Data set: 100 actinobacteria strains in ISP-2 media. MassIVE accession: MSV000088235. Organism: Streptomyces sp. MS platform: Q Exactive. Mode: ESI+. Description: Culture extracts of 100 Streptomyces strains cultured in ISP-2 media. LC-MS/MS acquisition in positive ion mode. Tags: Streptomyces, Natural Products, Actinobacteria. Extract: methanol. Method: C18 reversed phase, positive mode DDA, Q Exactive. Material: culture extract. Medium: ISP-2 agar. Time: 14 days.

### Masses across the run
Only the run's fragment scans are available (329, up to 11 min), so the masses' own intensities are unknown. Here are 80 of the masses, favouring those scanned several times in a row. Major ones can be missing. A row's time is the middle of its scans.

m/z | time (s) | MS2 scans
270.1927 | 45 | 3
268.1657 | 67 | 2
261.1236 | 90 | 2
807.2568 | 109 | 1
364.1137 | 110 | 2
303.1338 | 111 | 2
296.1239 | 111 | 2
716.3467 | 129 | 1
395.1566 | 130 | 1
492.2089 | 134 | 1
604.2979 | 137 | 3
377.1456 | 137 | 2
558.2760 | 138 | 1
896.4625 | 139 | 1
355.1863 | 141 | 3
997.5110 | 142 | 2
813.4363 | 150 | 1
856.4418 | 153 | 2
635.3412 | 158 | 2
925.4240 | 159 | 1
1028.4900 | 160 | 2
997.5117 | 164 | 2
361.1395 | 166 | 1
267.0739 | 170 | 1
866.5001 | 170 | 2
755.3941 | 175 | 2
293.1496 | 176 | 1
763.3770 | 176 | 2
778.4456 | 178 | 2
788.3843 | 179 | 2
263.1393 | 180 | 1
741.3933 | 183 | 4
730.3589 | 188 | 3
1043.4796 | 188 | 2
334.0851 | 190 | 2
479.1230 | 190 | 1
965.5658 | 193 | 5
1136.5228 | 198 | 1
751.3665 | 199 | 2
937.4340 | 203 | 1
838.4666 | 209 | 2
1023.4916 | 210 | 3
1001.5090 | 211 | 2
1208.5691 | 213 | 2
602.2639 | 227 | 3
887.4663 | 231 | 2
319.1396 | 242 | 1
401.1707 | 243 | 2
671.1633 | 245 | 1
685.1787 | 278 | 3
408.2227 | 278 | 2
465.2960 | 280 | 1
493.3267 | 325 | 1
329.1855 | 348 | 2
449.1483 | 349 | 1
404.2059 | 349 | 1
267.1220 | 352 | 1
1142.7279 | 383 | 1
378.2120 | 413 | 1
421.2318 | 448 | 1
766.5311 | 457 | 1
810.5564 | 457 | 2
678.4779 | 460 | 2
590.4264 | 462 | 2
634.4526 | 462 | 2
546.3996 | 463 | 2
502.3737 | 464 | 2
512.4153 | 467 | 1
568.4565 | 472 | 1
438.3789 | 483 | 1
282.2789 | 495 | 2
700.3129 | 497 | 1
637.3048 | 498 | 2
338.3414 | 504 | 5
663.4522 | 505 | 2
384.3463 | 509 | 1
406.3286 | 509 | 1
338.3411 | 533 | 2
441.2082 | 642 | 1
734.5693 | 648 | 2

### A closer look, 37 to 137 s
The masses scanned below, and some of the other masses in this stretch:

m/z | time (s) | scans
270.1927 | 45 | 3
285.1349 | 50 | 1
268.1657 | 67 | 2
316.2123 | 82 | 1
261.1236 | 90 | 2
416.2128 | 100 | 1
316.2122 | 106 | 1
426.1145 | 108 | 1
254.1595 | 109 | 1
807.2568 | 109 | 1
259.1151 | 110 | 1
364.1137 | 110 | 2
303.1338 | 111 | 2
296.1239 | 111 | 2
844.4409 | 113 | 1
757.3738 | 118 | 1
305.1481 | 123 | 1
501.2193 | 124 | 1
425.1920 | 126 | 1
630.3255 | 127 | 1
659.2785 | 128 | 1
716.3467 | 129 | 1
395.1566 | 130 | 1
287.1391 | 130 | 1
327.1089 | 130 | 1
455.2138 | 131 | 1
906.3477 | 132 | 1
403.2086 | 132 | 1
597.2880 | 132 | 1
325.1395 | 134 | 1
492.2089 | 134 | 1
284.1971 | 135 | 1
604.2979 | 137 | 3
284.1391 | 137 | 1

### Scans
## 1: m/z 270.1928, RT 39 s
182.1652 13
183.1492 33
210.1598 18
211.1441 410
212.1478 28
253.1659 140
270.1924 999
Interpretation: C12H24N5O2+; most likely C12H23N5O2 as [M+H]+. No structure assigned. Estimated probability 0.99. Likely class: Carboxylic acids and derivatives.
Assigned peaks: 270.1924 C12H24N5O2+ (precursor) | 253.1659 C12H21N4O2+ (NH3 lost) | 211.1441 C11H19N2O2+ (CH5N3 lost) | 210.1598 C11H20N3O+ (CH4N2O lost) | 183.1492 C10H19N2O+ (C2H5N3O lost)
Chance of each structure for C12H23N5O2 [M+H]+: cyclo(L-Leu-Arg), CC(C)CC1NC(=O)C(CCCNC(=N)N)NC1=O (43%) | CCC(C)C1NC(=O)C(CCCNC(=N)N)NC1=O (in silico) (4%) | something else (53%)

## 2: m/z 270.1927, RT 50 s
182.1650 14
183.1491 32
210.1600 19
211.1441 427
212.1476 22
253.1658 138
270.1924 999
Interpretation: C12H24N5O2+; most likely C12H23N5O2 as [M+H]+. No structure assigned. Estimated probability 0.99. Likely class: Carboxylic acids and derivatives.
Assigned peaks: 270.1924 C12H24N5O2+ (precursor) | 253.1658 C12H21N4O2+ (NH3 lost) | 211.1441 C11H19N2O2+ (CH5N3 lost) | 210.1600 C11H20N3O+ (CH4N2O lost) | 183.1491 C10H19N2O+ (C2H5N3O lost)
Chance of each structure for C12H23N5O2 [M+H]+: cyclo(L-Leu-Arg), CC(C)CC1NC(=O)C(CCCNC(=N)N)NC1=O (43%) | CCC(C)C1NC(=O)C(CCCNC(=N)N)NC1=O (in silico) (4%) | something else (53%)

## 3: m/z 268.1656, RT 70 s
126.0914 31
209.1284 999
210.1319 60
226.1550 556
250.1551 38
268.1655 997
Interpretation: C13H22N3O3+; most likely C13H21N3O3 as [M+H]+. No structure assigned. Estimated probability 0.94. Likely class: Carboxylic acids and derivatives.
Assigned peaks: 268.1655 C13H22N3O3+ (precursor) | 226.1550 C11H20N3O2+ (C2H2O lost) | 209.1284 C11H17N2O2+ (C2H5NO lost)
Chance of each structure for C13H21N3O3 [M+H]+: CC(=O)NCCCCC1NC(=O)C2CCCN2C1=O (in silico) (21%) | something else (79%)

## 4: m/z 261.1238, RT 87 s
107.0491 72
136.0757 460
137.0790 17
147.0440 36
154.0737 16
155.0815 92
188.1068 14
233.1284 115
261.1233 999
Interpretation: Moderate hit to cyclo(tyrosyl-prolyl), O=C1C(Cc2ccc(O)cc2)N=C(O)C2CCCN12; C14H16N2O3 as [M+H]+. The formula is firmer than the structure. Compound class: Organic acids and derivatives > Carboxylic acids and derivatives.
Assigned peaks: 261.1233 C14H17N2O3+ (precursor) | 233.1284 C13H17N2O2+ (CO lost) | 188.1068 C12H14NO+ (C2H3NO2 lost) | 155.0815 C7H11N2O2+ | 147.0440 C9H7O2+ | 136.0757 C8H10NO+ | 107.0491 C7H7O+

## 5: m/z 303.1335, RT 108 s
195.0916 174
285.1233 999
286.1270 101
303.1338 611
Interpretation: The ion is C16H19N2O4+. Estimated probability 0.99.
Assigned peaks: 303.1338 C16H19N2O4+ (precursor) | 285.1233 C16H17N2O3+ (H2O lost) | 195.0916 C13H11N2+
Chance of each structure for C16H18N2O4 [M+H]+: Aspergillspin B, OCC(O)C(O)CC(O)c1nccc2c1[nH]c1ccccc12 (39%) | something else (61%)

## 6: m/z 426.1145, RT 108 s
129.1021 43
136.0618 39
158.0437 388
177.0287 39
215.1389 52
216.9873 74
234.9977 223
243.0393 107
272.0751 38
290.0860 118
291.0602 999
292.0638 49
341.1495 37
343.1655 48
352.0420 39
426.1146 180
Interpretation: C14H22N5NaO7P+; most likely C14H22N5O7P as [M+Na]+. No structure assigned. Estimated probability 0.98. Likely class: Purine nucleotides.
Assigned peaks: 426.1146 C14H22N5NaO7P+ (precursor) | 216.9873 C5H7NaO6P+ | 158.0437 C5H5N5Na+ | 129.1021 C6H13N2O+

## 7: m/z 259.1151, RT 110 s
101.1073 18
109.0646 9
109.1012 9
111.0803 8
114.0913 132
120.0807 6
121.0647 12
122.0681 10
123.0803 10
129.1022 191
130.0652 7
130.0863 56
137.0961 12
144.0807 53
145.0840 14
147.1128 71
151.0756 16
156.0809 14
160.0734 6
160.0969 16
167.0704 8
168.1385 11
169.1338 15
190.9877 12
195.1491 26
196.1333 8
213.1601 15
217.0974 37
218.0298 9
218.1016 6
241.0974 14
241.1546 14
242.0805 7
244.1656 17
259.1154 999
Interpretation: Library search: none. No formula scored well. Small ions: 147.1128 C6H15N2O2+, 101.1073 C5H13N2+.

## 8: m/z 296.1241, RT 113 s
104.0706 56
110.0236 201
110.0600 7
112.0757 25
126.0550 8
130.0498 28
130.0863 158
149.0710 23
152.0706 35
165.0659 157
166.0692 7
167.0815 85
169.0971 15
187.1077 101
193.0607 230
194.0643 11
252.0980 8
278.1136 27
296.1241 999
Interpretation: The ion is C13H18N3O5+. Estimated probability 0.99.
Assigned peaks: 296.1241 C13H18N3O5+ (precursor) | 278.1136 C13H16N3O4+ (H2O lost) | 193.0607 C9H9N2O3+ | 187.1077 C8H15N2O3+ | 169.0971 C8H13N2O2+ | 167.0815 C8H11N2O2+ | 165.0659 C8H9N2O2+ | 152.0706 C8H10NO2+ | 149.0710 C8H9N2O+ | 130.0863 C6H12NO2+ | 130.0498 C5H8NO3+ | 112.0757 C6H10NO+ | 110.0236 C5H4NO2+ | 104.0706 C4H10NO2+

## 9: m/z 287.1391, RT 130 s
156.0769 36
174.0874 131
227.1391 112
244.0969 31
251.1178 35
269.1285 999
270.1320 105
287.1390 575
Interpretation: Best ion formula, uncertain: C16H19N2O3+. Estimated probability 0.69.
Assigned peaks: 287.1390 C16H19N2O3+ (precursor) | 269.1285 C16H17N2O2+ (H2O lost)
Chance of each structure for C16H18N2O3 [M+H]+: OCC(O)C(O)CCc1nccc2c1[nH]c1ccccc12 (in silico) (12%) | Epiisopiloturine, Cn1cnc(CC2COC(=O)C2C(O)c2ccccc2)c1 (5%) | Pilosine, Cn1cncc1CC1COC(=O)C1C(O)c1ccccc1 (4%) | something else (79%)

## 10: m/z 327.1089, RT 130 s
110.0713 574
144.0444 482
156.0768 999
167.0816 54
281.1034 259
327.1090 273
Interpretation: C16H15N4O4+; most likely C16H14N4O4 as [M+H]+. No structure assigned. Estimated probability 0.72. Likely class: Carboxylic acids and derivatives.
Assigned peaks: 327.1090 C16H15N4O4+ (precursor) | 281.1034 C15H13N4O2+ (CH2O2 lost) | 167.0816 C8H11N2O2+ | 156.0768 C6H10N3O2+ | 144.0444 C9H6NO+ | 110.0713 C5H8N3+

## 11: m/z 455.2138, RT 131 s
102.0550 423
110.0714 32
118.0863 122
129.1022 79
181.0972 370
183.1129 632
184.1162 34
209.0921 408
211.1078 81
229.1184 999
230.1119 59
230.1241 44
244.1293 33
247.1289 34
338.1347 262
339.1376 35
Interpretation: The ion is C20H31N4O8+. Estimated probability 0.93.
Assigned peaks: 338.1347 C15H20N3O6+ | 229.1184 C10H17N2O4+ | 211.1078 C10H15N2O3+ | 209.0921 C10H13N2O3+ | 183.1129 C9H15N2O2+ | 181.0972 C9H13N2O2+ | 129.1022 C6H13N2O+ | 118.0863 C5H12NO2+ | 102.0550 C4H8NO2+

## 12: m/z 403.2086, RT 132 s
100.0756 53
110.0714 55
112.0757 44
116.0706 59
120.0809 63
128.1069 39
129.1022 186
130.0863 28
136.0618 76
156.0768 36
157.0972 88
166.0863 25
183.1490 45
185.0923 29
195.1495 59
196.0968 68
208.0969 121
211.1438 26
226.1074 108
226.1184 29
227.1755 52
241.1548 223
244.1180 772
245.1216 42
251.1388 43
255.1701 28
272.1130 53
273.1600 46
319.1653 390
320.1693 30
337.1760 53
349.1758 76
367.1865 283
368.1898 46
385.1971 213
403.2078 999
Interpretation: C18H31N2O8+; most likely C18H30N2O8 as [M+H]+. No structure assigned. Estimated probability 0.91. Likely class: Carboxylic acids and derivatives.
Assigned peaks: 403.2078 C18H31N2O8+ (precursor) | 385.1971 C18H29N2O7+ (H2O lost) | 367.1865 C18H27N2O6+ (2 H2O lost) | 349.1758 C18H25N2O5+ (3 H2O lost) | 337.1760 C17H25N2O5+ | 319.1653 C17H23N2O4+ | 273.1600 C16H21N2O2+ | 272.1130 C12H18NO6+ | 251.1388 C13H19N2O3+ | 244.1180 C11H18NO5+ | 241.1548 C12H21N2O3+ | 227.1755 C12H23N2O2+ | 226.1074 C11H16NO4+ | 208.0969 C11H14NO3+ | 196.0968 C10H14NO3+ | 195.1495 C11H19N2O+ | 183.1490 C10H19N2O+ | 157.0972 C7H13N2O2+ | 129.1022 C6H13N2O+ | 128.1069 C7H14NO+ | 120.0809 C8H10N+ | 116.0706 C5H10NO2+ | 112.0757 C6H10NO+ | 100.0756 C5H10NO+

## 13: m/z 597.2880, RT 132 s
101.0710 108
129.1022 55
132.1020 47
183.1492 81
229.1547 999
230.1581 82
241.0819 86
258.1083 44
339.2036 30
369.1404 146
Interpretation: C26H41N6O10+; most likely C26H40N6O10 as [M+H]+. No structure assigned. Estimated probability 0.94.
Assigned peaks: 369.1404 C15H21N4O7+ | 258.1083 C10H16N3O5+ | 241.0819 C10H13N2O5+ | 229.1547 C11H21N2O3+ | 183.1492 C10H19N2O+ | 132.1020 C6H14NO2+ | 129.1022 C6H13N2O+ | 101.0710 C4H9N2O+
Chance of each structure for C26H40N6O10 [M+H]+: CCC(C)C(NC(=O)C1CCCN1C(=O)C(CCC(N)=O)NC(=O)C(CCC(=O)O)NC(=O)C1CCC(=O)N1)C(=O)O (in silico) (11%) | CC(C)CC(NC(=O)C1CCCN1C(=O)C(CCC(N)=O)NC(=O)C(CCC(=O)O)NC(=O)C1CCC(=O)N1)C(=O)O (in silico) (3%) | something else (86%)

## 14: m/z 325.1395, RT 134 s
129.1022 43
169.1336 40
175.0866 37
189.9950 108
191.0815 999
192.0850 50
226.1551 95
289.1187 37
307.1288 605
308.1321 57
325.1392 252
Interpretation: [M+H]+ of C15H20N2O6; best candidate, uncertain: Quinoxalinedione + 2Methyl +, Cc1cc2[nH]c(=O)c(=O)n(CC(O)C(O)C(O)CO)c2cc1C. Estimated probability 0.57. Likely class: Diazanaphthalenes.
Assigned peaks: 325.1392 C15H21N2O6+ (precursor) | 307.1288 C15H19N2O5+ (H2O lost) | 191.0815 C10H11N2O2+ | 169.1336 C9H17N2O+ | 129.1022 C6H13N2O+
Chance of each structure for C15H20N2O6 [M+H]+: Quinoxalinedione + 2Methyl +, Cc1cc2[nH]c(=O)c(=O)n(CC(O)C(O)C(O)CO)c2cc1C (57%) | CC1NC(=O)c2ccccc2N(CC(O)C(O)C(O)CO)C1=O (4%) | Cc1cc2[nH]c(=O)c(=O)[nH]c2c(CC(O)C(O)C(O)CO)c1C (4%) | something else (35%)

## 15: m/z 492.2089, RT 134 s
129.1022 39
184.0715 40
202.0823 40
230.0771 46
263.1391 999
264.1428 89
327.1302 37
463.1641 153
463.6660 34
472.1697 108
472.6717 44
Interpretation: C22H30N5O8+; most likely C22H29N5O8 as [M+H]+. No structure assigned. Estimated probability 1.00.
Assigned peaks: 263.1391 C14H19N2O3+ | 230.0771 C8H12N3O5+
Chance of each structure for C22H29N5O8 [M+H]+: NC(=O)CC(N)C(=O)NC(CC(=O)O)C(=O)N1CCCC1C(=O)NC(Cc1ccccc1)C(=O)O (in silico) (10%) | something else (90%)

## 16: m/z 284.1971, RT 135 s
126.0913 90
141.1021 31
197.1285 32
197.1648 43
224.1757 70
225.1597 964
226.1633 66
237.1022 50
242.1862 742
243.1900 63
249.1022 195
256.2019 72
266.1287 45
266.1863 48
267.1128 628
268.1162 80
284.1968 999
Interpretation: Best ion formula, uncertain: C14H26N3O3+. Estimated probability 0.53.
Assigned peaks: 284.1968 C14H26N3O3+ (precursor) | 266.1863 C14H24N3O2+ (H2O lost) | 256.2019 C13H26N3O2+ (CO lost) | 242.1862 C12H24N3O2+ (C2H2O lost) | 225.1597 C12H21N2O2+ (C2H5NO lost) | 224.1757 C12H22N3O+ (C2H4O2 lost) | 197.1648 C11H21N2O+ (C3H5NO2 lost) | 126.0913 C7H12NO+

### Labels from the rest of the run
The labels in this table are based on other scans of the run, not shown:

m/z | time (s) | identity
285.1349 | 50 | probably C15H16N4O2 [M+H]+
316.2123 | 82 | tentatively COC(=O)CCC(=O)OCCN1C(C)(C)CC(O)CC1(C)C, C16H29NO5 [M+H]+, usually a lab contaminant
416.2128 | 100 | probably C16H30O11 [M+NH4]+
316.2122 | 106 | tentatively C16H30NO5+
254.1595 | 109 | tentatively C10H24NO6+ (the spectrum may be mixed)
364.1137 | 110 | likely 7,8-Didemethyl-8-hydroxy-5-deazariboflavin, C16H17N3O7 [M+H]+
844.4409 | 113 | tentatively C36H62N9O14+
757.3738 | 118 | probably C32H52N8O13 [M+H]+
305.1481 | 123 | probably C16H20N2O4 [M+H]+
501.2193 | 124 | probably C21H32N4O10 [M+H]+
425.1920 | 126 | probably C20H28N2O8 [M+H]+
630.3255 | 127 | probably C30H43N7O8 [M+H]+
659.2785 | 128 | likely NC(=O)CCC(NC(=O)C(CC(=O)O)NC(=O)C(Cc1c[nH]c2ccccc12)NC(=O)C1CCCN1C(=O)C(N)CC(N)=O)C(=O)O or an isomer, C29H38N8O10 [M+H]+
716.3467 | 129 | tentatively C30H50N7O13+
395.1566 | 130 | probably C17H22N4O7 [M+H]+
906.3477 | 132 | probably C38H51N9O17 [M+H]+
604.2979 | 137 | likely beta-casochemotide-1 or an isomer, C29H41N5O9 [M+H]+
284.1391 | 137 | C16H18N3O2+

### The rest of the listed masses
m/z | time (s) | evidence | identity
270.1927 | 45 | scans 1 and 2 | probably C12H23N5O2 [M+H]+
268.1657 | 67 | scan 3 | probably C13H21N3O3 [M+H]+
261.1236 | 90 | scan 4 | tentatively cyclo(tyrosyl-prolyl) or an isomer, C14H16N2O3 [M+H]+
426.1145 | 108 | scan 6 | probably C14H22N5O7P [M+Na]+
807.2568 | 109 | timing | probably [2M+H]+ of the molecule that gives 426.1145 (C14H22N5O7P)
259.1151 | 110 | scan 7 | unlabelled
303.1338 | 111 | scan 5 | C16H19N2O4+
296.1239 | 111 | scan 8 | C13H18N3O5+
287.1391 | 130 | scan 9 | tentatively C16H19N2O3+
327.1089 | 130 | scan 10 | probably C16H14N4O4 [M+H]+
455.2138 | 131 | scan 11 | C20H31N4O8+
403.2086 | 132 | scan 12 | probably C18H30N2O8 [M+H]+
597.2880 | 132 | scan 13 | probably C26H40N6O10 [M+H]+
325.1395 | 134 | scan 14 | tentatively Quinoxalinedione + 2Methyl +, C15H20N2O6 [M+H]+
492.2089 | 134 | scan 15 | probably C22H29N5O8 [M+H]+
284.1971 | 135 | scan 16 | tentatively C14H26N3O3+

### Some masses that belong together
- At 108 s, 2 masses probably come from one molecule, C14H22N5O7P: 426.1145 [M+Na]+ and 807.2568 [2M+H]+.